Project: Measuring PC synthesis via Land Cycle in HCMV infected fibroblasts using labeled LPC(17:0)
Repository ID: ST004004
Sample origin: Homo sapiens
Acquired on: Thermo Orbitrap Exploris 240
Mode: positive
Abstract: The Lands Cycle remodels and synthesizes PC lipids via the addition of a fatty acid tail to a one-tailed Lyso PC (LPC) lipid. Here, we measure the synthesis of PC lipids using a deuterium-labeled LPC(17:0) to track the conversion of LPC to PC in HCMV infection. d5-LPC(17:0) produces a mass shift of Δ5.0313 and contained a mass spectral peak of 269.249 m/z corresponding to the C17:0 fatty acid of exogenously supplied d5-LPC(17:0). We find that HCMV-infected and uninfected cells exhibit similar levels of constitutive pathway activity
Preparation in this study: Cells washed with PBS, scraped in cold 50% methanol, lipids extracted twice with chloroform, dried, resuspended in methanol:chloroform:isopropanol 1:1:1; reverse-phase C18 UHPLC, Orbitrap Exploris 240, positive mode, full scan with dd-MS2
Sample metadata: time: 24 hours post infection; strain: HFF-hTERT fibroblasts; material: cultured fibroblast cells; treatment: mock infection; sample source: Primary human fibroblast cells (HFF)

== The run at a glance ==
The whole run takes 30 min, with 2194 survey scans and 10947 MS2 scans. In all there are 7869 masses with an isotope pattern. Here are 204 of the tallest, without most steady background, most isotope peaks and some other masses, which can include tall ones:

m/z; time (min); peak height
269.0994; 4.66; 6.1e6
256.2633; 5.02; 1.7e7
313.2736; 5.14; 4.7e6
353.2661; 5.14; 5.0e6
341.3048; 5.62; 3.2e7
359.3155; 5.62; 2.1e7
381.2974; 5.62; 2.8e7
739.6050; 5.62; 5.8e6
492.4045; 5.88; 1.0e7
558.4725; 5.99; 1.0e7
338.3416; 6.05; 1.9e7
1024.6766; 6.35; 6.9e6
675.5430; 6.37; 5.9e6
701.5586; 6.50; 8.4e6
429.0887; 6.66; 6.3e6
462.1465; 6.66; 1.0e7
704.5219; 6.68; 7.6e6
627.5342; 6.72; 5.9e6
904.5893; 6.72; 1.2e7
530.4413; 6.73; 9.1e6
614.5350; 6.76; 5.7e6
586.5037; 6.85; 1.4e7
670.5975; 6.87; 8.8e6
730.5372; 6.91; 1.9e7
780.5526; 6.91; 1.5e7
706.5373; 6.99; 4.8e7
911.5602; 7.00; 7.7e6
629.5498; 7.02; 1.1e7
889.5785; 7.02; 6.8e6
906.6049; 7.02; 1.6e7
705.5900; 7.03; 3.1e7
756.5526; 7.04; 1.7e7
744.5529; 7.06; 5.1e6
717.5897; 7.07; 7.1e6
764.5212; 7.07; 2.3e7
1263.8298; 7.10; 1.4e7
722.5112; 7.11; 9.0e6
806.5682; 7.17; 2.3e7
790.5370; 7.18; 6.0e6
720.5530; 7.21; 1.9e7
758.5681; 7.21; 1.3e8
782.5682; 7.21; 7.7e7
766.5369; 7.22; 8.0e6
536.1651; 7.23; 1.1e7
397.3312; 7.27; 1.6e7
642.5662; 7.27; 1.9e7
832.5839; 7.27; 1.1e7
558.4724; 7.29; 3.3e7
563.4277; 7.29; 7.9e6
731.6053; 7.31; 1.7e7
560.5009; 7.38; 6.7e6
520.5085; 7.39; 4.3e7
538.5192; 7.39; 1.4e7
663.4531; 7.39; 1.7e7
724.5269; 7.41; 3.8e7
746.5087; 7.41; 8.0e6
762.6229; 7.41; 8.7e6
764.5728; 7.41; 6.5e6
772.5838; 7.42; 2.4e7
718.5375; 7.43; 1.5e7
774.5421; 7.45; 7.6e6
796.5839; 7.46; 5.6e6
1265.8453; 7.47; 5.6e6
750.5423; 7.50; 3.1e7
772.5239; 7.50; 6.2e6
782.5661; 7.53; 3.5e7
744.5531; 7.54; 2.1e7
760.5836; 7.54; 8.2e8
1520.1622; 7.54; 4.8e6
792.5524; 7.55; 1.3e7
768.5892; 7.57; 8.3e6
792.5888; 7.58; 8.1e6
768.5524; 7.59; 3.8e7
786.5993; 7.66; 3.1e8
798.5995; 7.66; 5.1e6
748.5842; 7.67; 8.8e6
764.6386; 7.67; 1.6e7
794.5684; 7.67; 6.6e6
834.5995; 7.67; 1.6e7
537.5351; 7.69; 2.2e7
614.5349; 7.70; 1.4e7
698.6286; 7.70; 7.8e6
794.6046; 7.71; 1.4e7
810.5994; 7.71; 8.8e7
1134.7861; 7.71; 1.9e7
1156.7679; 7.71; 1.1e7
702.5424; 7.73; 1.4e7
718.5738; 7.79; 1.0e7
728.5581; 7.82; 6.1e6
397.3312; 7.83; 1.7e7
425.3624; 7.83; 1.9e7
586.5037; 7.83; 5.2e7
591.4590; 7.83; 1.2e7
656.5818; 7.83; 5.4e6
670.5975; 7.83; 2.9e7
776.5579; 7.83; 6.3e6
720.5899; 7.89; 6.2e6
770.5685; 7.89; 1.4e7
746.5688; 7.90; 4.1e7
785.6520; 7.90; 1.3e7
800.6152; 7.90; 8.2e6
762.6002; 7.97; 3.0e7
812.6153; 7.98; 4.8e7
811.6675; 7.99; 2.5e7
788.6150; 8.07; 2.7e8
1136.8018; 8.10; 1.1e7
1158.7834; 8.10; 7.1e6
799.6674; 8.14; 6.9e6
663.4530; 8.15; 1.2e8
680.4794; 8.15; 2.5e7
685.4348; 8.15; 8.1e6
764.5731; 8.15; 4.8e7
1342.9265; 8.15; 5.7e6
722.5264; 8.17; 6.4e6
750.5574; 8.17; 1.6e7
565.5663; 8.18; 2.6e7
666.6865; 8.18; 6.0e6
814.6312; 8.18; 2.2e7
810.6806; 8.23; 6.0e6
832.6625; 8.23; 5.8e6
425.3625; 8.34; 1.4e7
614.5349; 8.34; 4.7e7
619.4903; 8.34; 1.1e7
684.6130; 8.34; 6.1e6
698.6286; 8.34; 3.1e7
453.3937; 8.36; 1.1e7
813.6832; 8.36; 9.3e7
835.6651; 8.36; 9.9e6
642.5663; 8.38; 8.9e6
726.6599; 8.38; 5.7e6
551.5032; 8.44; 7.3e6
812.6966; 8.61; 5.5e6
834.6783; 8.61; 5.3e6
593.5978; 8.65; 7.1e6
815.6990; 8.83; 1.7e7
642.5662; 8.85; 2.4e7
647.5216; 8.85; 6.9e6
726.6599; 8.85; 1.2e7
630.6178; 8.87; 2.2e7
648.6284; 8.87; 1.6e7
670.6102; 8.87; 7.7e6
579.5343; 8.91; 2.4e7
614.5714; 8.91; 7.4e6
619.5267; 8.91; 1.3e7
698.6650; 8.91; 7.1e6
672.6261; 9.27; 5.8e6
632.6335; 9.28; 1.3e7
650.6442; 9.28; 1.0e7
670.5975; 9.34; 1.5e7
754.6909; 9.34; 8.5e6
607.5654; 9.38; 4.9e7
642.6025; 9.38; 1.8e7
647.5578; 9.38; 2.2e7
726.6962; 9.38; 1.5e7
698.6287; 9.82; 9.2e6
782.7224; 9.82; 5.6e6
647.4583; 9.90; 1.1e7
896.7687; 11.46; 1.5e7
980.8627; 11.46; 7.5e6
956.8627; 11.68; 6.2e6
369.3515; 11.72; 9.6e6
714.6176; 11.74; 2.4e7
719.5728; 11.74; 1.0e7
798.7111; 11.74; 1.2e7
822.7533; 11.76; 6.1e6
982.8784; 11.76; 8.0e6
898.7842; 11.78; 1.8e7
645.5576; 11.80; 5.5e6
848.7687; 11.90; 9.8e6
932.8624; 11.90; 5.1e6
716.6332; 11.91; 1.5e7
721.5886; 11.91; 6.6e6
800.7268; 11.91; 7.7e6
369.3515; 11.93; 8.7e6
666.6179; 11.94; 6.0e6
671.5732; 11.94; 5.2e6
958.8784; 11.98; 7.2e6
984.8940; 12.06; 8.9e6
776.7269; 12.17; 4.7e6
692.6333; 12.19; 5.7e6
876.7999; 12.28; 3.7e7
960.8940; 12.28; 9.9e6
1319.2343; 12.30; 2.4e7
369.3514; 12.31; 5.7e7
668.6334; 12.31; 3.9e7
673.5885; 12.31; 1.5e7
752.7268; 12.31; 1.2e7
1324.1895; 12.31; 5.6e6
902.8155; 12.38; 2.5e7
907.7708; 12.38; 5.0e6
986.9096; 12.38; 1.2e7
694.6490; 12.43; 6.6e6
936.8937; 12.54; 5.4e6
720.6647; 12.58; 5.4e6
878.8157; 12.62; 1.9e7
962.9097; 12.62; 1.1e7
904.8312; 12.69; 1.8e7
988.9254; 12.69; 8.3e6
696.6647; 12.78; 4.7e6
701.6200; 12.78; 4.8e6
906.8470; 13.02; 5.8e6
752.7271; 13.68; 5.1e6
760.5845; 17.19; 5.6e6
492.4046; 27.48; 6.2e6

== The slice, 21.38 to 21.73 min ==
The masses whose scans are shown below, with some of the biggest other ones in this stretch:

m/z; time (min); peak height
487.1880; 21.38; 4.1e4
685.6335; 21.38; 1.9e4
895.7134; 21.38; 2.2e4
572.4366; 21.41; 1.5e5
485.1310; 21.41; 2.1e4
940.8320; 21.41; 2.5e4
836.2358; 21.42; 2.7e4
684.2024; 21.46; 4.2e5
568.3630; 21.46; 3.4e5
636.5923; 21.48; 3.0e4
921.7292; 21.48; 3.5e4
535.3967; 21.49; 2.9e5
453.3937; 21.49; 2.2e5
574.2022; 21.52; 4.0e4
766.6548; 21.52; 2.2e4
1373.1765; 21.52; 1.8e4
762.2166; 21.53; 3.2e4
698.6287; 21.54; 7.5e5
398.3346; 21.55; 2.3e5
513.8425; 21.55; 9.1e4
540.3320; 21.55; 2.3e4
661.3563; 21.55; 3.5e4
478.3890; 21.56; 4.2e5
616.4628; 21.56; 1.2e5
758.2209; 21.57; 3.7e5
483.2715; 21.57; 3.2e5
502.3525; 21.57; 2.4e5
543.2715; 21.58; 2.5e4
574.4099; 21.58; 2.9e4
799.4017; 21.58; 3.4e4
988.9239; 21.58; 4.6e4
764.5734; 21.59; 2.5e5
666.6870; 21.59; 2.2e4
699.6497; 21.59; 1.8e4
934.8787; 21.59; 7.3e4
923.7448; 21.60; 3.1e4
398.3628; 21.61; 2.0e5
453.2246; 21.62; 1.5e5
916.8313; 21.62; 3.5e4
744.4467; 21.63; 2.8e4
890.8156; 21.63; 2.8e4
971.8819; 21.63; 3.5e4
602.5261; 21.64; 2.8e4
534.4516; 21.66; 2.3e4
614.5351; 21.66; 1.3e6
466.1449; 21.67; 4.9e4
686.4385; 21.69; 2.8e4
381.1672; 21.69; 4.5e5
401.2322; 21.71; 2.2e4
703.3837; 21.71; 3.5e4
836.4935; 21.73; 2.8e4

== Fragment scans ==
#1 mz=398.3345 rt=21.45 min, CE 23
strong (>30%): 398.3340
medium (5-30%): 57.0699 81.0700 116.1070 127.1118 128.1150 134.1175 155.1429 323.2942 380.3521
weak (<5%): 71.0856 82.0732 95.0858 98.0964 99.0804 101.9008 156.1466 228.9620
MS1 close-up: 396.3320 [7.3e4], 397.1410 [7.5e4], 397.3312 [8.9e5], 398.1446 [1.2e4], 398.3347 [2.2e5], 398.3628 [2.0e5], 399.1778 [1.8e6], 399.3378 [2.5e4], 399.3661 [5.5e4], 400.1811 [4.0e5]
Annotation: Composition C24H45O4+; not identified further. The selected precursor is its M+1 isotope peak.

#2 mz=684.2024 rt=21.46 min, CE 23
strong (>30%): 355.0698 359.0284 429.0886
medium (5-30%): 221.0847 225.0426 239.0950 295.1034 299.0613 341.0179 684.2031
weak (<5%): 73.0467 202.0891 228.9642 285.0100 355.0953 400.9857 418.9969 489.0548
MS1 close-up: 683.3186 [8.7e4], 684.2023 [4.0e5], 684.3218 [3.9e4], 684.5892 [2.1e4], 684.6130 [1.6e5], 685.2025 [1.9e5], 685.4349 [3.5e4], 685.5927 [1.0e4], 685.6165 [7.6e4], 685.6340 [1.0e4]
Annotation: Reads as siloxane background ion. Estimated probability 0.95.

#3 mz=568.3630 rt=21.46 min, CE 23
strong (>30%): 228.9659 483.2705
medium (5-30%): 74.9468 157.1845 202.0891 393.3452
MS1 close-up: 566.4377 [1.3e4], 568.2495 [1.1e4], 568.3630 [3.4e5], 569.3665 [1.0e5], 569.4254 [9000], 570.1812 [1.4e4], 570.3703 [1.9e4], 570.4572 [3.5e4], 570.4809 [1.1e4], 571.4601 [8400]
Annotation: Tentative composition C34H50NO6+. A better scan would help confirm this.

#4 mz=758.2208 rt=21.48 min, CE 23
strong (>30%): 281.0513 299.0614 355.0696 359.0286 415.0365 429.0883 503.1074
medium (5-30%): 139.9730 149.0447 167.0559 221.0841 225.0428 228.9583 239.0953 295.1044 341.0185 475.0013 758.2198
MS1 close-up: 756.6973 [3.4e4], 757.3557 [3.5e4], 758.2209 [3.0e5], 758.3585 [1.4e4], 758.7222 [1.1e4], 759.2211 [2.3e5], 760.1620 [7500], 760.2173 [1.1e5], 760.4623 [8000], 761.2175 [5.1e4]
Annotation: Unassigned.

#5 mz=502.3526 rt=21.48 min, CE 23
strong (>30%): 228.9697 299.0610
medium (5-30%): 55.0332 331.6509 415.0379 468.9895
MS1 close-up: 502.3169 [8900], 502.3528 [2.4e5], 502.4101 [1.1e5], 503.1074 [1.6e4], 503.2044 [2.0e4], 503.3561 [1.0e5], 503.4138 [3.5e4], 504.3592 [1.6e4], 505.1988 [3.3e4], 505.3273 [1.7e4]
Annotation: Reads as siloxane background ion. A better scan would help confirm this. Estimated probability 0.93.

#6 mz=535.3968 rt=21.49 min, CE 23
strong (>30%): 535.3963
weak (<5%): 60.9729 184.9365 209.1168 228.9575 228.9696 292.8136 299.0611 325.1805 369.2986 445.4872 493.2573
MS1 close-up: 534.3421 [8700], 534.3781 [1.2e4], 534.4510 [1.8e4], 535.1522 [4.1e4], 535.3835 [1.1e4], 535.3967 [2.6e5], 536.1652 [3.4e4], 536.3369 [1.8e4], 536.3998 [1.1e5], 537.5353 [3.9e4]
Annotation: Tentative composition C30H56NaO6+. This ion alone may not settle the call.

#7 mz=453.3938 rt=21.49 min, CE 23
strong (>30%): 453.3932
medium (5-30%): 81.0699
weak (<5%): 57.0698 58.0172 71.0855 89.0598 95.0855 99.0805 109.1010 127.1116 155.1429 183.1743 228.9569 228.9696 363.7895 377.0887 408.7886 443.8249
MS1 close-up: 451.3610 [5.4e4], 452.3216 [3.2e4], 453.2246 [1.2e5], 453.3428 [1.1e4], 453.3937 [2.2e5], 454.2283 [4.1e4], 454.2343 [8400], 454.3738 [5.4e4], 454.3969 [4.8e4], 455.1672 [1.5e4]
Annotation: Tentative composition C28H53O4+.
Peak formulas, by exact mass:
m/z 57.0698 C4H9+
m/z 71.0855 C5H11+
m/z 81.0699 C6H9+
m/z 95.0855 C7H11+
m/z 99.0805 C6H11O+
m/z 109.1010 C8H13+
m/z 127.1116 C8H15O+
m/z 155.1429 C10H19O+
m/z 183.1743 C12H23O+
m/z 453.3932 C28H53O4+ (precursor)

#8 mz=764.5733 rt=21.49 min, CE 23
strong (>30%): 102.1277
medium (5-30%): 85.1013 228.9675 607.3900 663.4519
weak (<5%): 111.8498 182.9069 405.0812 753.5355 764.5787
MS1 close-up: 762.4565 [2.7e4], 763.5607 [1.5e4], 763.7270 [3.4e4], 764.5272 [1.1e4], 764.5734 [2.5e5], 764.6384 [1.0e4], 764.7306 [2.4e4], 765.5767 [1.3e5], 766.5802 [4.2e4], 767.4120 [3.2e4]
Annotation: No confident match or formula.

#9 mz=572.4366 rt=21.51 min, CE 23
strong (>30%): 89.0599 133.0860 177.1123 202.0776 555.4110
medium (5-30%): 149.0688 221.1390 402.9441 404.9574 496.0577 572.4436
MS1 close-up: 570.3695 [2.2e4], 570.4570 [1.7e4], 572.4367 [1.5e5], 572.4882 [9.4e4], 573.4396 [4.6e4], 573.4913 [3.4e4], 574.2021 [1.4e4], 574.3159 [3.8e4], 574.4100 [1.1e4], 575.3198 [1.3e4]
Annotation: Tentatively CCCCCCCCCCOCCOCCOCCOCCOCCOCCOCCOCCOCCO or a related isomer (C28H58O10, [M+NH4]+). Estimated probability 0.51.
Peak formulas, by exact mass:
m/z 89.0599 C4H9O2+
m/z 133.0860 C6H13O3+
m/z 177.1123 C8H17O4+
m/z 221.1390 C10H21O5+
m/z 555.4110 C28H59O10+
Structure candidates for C28H58O10 [M+NH4]+, most likely first:
CCCCCCCCCCOCCOCCOCCOCCOCCOCCOCCOCCOCCO: 41%
CC(C)CCCCCCCOCCOCCOCCOCCOCCOCCOCCOCCOCCO: 4%
something else: 55%

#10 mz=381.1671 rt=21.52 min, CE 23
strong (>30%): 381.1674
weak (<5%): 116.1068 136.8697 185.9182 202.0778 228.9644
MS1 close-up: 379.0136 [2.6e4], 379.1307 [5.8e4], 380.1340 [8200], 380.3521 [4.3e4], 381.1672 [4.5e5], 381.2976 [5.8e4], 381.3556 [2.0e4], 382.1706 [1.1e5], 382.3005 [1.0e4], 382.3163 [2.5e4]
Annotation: Tentative composition C21H26NaO5+. This ion alone may not settle the call.

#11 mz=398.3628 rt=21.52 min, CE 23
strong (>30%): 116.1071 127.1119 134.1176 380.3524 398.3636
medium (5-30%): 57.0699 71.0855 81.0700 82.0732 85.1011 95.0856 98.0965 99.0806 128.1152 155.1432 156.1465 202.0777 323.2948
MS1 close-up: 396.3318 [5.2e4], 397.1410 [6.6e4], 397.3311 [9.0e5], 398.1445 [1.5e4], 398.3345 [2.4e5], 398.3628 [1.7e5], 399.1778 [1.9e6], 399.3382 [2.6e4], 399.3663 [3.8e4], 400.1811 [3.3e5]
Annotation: A weak lead: FA 18:1 amide of diisopropanolamine, C24H47NO3, [M+H]+. Estimated probability 0.56. The spectrum may be mixed.
Peak formulas, by exact mass:
m/z 57.0699 C4H9+
m/z 71.0855 C5H11+
m/z 81.0700 C6H9+
m/z 85.1011 C6H13+
m/z 95.0856 C7H11+
m/z 98.0965 C6H12N+
m/z 99.0806 C6H11O+
m/z 116.1071 C6H14NO+
m/z 127.1119 C8H15O+
m/z 134.1176 C6H16NO2+
m/z 155.1432 C10H19O+
m/z 323.2948 C21H39O2+
m/z 380.3524 C24H46NO2+
m/z 398.3636 C24H48NO3+ (precursor)

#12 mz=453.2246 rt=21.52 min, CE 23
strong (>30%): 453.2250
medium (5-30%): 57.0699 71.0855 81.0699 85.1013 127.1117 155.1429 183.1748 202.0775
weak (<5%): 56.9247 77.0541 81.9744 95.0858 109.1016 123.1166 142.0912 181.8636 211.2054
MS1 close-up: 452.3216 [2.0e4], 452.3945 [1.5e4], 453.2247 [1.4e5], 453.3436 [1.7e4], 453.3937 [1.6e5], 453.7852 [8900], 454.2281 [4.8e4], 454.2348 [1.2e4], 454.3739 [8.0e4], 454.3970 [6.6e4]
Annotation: Candidate ion formulas, none certain: C20H38O9P+ 0.56; C25H34NaO6+ 0.32. The first would be C20H37O9P as [M+H]+. Under C20H38O9P+: assigned ions: 211.2054 C14H27O+, 183.1748 C12H23O+, 155.1429 C10H19O+, 127.1117 C8H15O+, 123.1166 C9H15+, 109.1016 C8H13+, 95.0858 C7H11+, 85.1013 C6H13+, 81.0699 C6H9+, 71.0855 C5H11+, 57.0699 C4H9+. The spectrum may be mixed.

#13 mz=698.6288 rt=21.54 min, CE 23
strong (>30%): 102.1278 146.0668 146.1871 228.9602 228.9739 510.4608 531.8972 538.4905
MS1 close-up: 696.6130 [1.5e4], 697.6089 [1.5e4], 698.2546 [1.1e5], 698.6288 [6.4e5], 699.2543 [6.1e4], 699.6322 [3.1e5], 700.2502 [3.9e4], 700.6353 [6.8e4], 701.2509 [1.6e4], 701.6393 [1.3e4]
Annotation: Composition C42H84NO6+; not identified further. A better scan would help confirm this.

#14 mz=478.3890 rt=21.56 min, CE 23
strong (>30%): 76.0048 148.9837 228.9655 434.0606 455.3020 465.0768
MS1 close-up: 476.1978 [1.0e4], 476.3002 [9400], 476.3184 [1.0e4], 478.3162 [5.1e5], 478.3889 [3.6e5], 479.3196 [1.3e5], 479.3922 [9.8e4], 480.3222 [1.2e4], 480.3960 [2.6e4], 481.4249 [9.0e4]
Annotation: Tentative composition C29H52NO4+. A better scan would help confirm this. Some main peaks are unassigned, so the spectrum may be mixed. The spectrum may be mixed.

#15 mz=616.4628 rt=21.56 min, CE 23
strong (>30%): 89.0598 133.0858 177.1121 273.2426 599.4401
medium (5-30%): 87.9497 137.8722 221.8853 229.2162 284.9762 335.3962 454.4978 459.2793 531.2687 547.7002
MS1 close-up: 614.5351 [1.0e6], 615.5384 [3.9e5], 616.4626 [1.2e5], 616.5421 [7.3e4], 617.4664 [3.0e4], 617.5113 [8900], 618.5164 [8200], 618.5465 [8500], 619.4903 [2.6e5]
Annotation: Tentatively CCCCCCCCCCOCCOCCOCCOCCOCCOCCOCCOCCOCCOCCO or a related isomer (C30H62O11, [M+NH4]+). Estimated probability 0.52. Likely class: Organooxygen compounds.
Peak formulas, by exact mass:
m/z 89.0598 C4H9O2+
m/z 133.0858 C6H13O3+
m/z 177.1121 C8H17O4+
m/z 229.2162 C14H29O2+
m/z 273.2426 C16H33O3+
m/z 459.2793 C20H43O11+
Structure candidates for C30H62O11 [M+NH4]+, most likely first:
CCCCCCCCCCOCCOCCOCCOCCOCCOCCOCCOCCOCCOCCO: 49%
CCCCCCCCCCC(O)COCCOCCOCCOCCOCCOCCOCCOCCOCCO: 3%
something else: 48%

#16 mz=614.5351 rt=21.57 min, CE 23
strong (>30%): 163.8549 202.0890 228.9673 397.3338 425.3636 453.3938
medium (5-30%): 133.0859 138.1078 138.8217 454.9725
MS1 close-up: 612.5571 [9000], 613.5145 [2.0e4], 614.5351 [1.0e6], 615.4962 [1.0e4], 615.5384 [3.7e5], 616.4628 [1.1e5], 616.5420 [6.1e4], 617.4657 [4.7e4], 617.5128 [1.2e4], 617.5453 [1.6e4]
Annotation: Composition C36H72NO6+; not identified further. A better scan would help confirm this.

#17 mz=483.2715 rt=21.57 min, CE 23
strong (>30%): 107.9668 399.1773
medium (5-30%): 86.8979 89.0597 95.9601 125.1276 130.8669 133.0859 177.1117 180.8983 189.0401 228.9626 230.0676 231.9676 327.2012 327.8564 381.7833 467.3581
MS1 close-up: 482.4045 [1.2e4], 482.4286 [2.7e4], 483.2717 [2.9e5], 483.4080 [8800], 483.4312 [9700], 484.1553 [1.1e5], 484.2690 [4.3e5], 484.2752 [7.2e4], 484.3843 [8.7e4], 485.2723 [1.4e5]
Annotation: Unassigned.

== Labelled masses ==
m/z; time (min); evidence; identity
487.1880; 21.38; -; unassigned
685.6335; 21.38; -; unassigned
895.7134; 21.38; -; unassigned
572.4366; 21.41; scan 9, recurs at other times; tentatively CCCCCCCCCCOCCOCCOCCOCCOCCOCCOCCOCCOCCO or an isomer, C28H58O10 [M+NH4]+, usually a lab contaminant (perhaps background, or a peak's tail)
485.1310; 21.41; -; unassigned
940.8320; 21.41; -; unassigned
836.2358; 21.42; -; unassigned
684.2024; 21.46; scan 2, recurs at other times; probably a siloxane background ion (perhaps background, or a peak's tail)
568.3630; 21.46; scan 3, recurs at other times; tentatively C34H50NO6+ (perhaps background, or a peak's tail)
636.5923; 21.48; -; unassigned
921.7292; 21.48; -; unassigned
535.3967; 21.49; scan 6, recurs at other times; tentatively C30H56NaO6+ (perhaps background, or a peak's tail)
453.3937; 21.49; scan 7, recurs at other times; tentatively C28H53O4+ (perhaps background, or a peak's tail)
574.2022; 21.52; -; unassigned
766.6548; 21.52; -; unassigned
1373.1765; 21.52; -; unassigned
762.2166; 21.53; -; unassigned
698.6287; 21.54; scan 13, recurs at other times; probably C42H84NO6+ (perhaps background, or a peak's tail)
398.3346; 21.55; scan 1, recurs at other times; perhaps an isotope peak of C24H45O4+ (perhaps background, or a peak's tail)
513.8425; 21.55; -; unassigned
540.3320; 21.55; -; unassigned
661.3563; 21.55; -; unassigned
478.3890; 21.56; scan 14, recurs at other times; tentatively C29H52NO4+ (the spectrum may be mixed) (perhaps background, or a peak's tail)
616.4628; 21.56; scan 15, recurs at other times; tentatively CCCCCCCCCCOCCOCCOCCOCCOCCOCCOCCOCCOCCOCCO or an isomer, C30H62O11 [M+NH4]+, usually a lab contaminant (perhaps background, or a peak's tail)
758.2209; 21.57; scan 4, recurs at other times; unassigned (perhaps background, or a peak's tail)
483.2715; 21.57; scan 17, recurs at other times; unassigned (perhaps background, or a peak's tail)
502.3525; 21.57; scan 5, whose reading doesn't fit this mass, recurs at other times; unassigned (perhaps background, or a peak's tail)
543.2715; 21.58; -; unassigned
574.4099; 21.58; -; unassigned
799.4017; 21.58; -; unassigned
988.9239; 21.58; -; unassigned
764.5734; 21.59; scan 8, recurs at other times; unassigned (perhaps background, or a peak's tail)
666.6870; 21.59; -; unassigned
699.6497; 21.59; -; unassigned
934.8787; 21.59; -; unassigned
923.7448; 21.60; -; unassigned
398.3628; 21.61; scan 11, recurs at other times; tentatively FA 18:1 amide of diisopropanolamine, C24H47NO3 [M+H]+ (the spectrum may be mixed), usually a lab contaminant (perhaps background, or a peak's tail)
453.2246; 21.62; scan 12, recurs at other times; unassigned (perhaps background, or a peak's tail)
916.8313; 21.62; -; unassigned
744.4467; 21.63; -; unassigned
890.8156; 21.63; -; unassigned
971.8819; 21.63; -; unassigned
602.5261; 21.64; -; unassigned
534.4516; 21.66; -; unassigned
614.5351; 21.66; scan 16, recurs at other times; probably C36H72NO6+ (perhaps background, or a peak's tail)
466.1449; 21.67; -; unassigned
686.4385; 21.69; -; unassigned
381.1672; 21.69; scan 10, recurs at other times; tentatively C21H26NaO5+ (perhaps background, or a peak's tail)
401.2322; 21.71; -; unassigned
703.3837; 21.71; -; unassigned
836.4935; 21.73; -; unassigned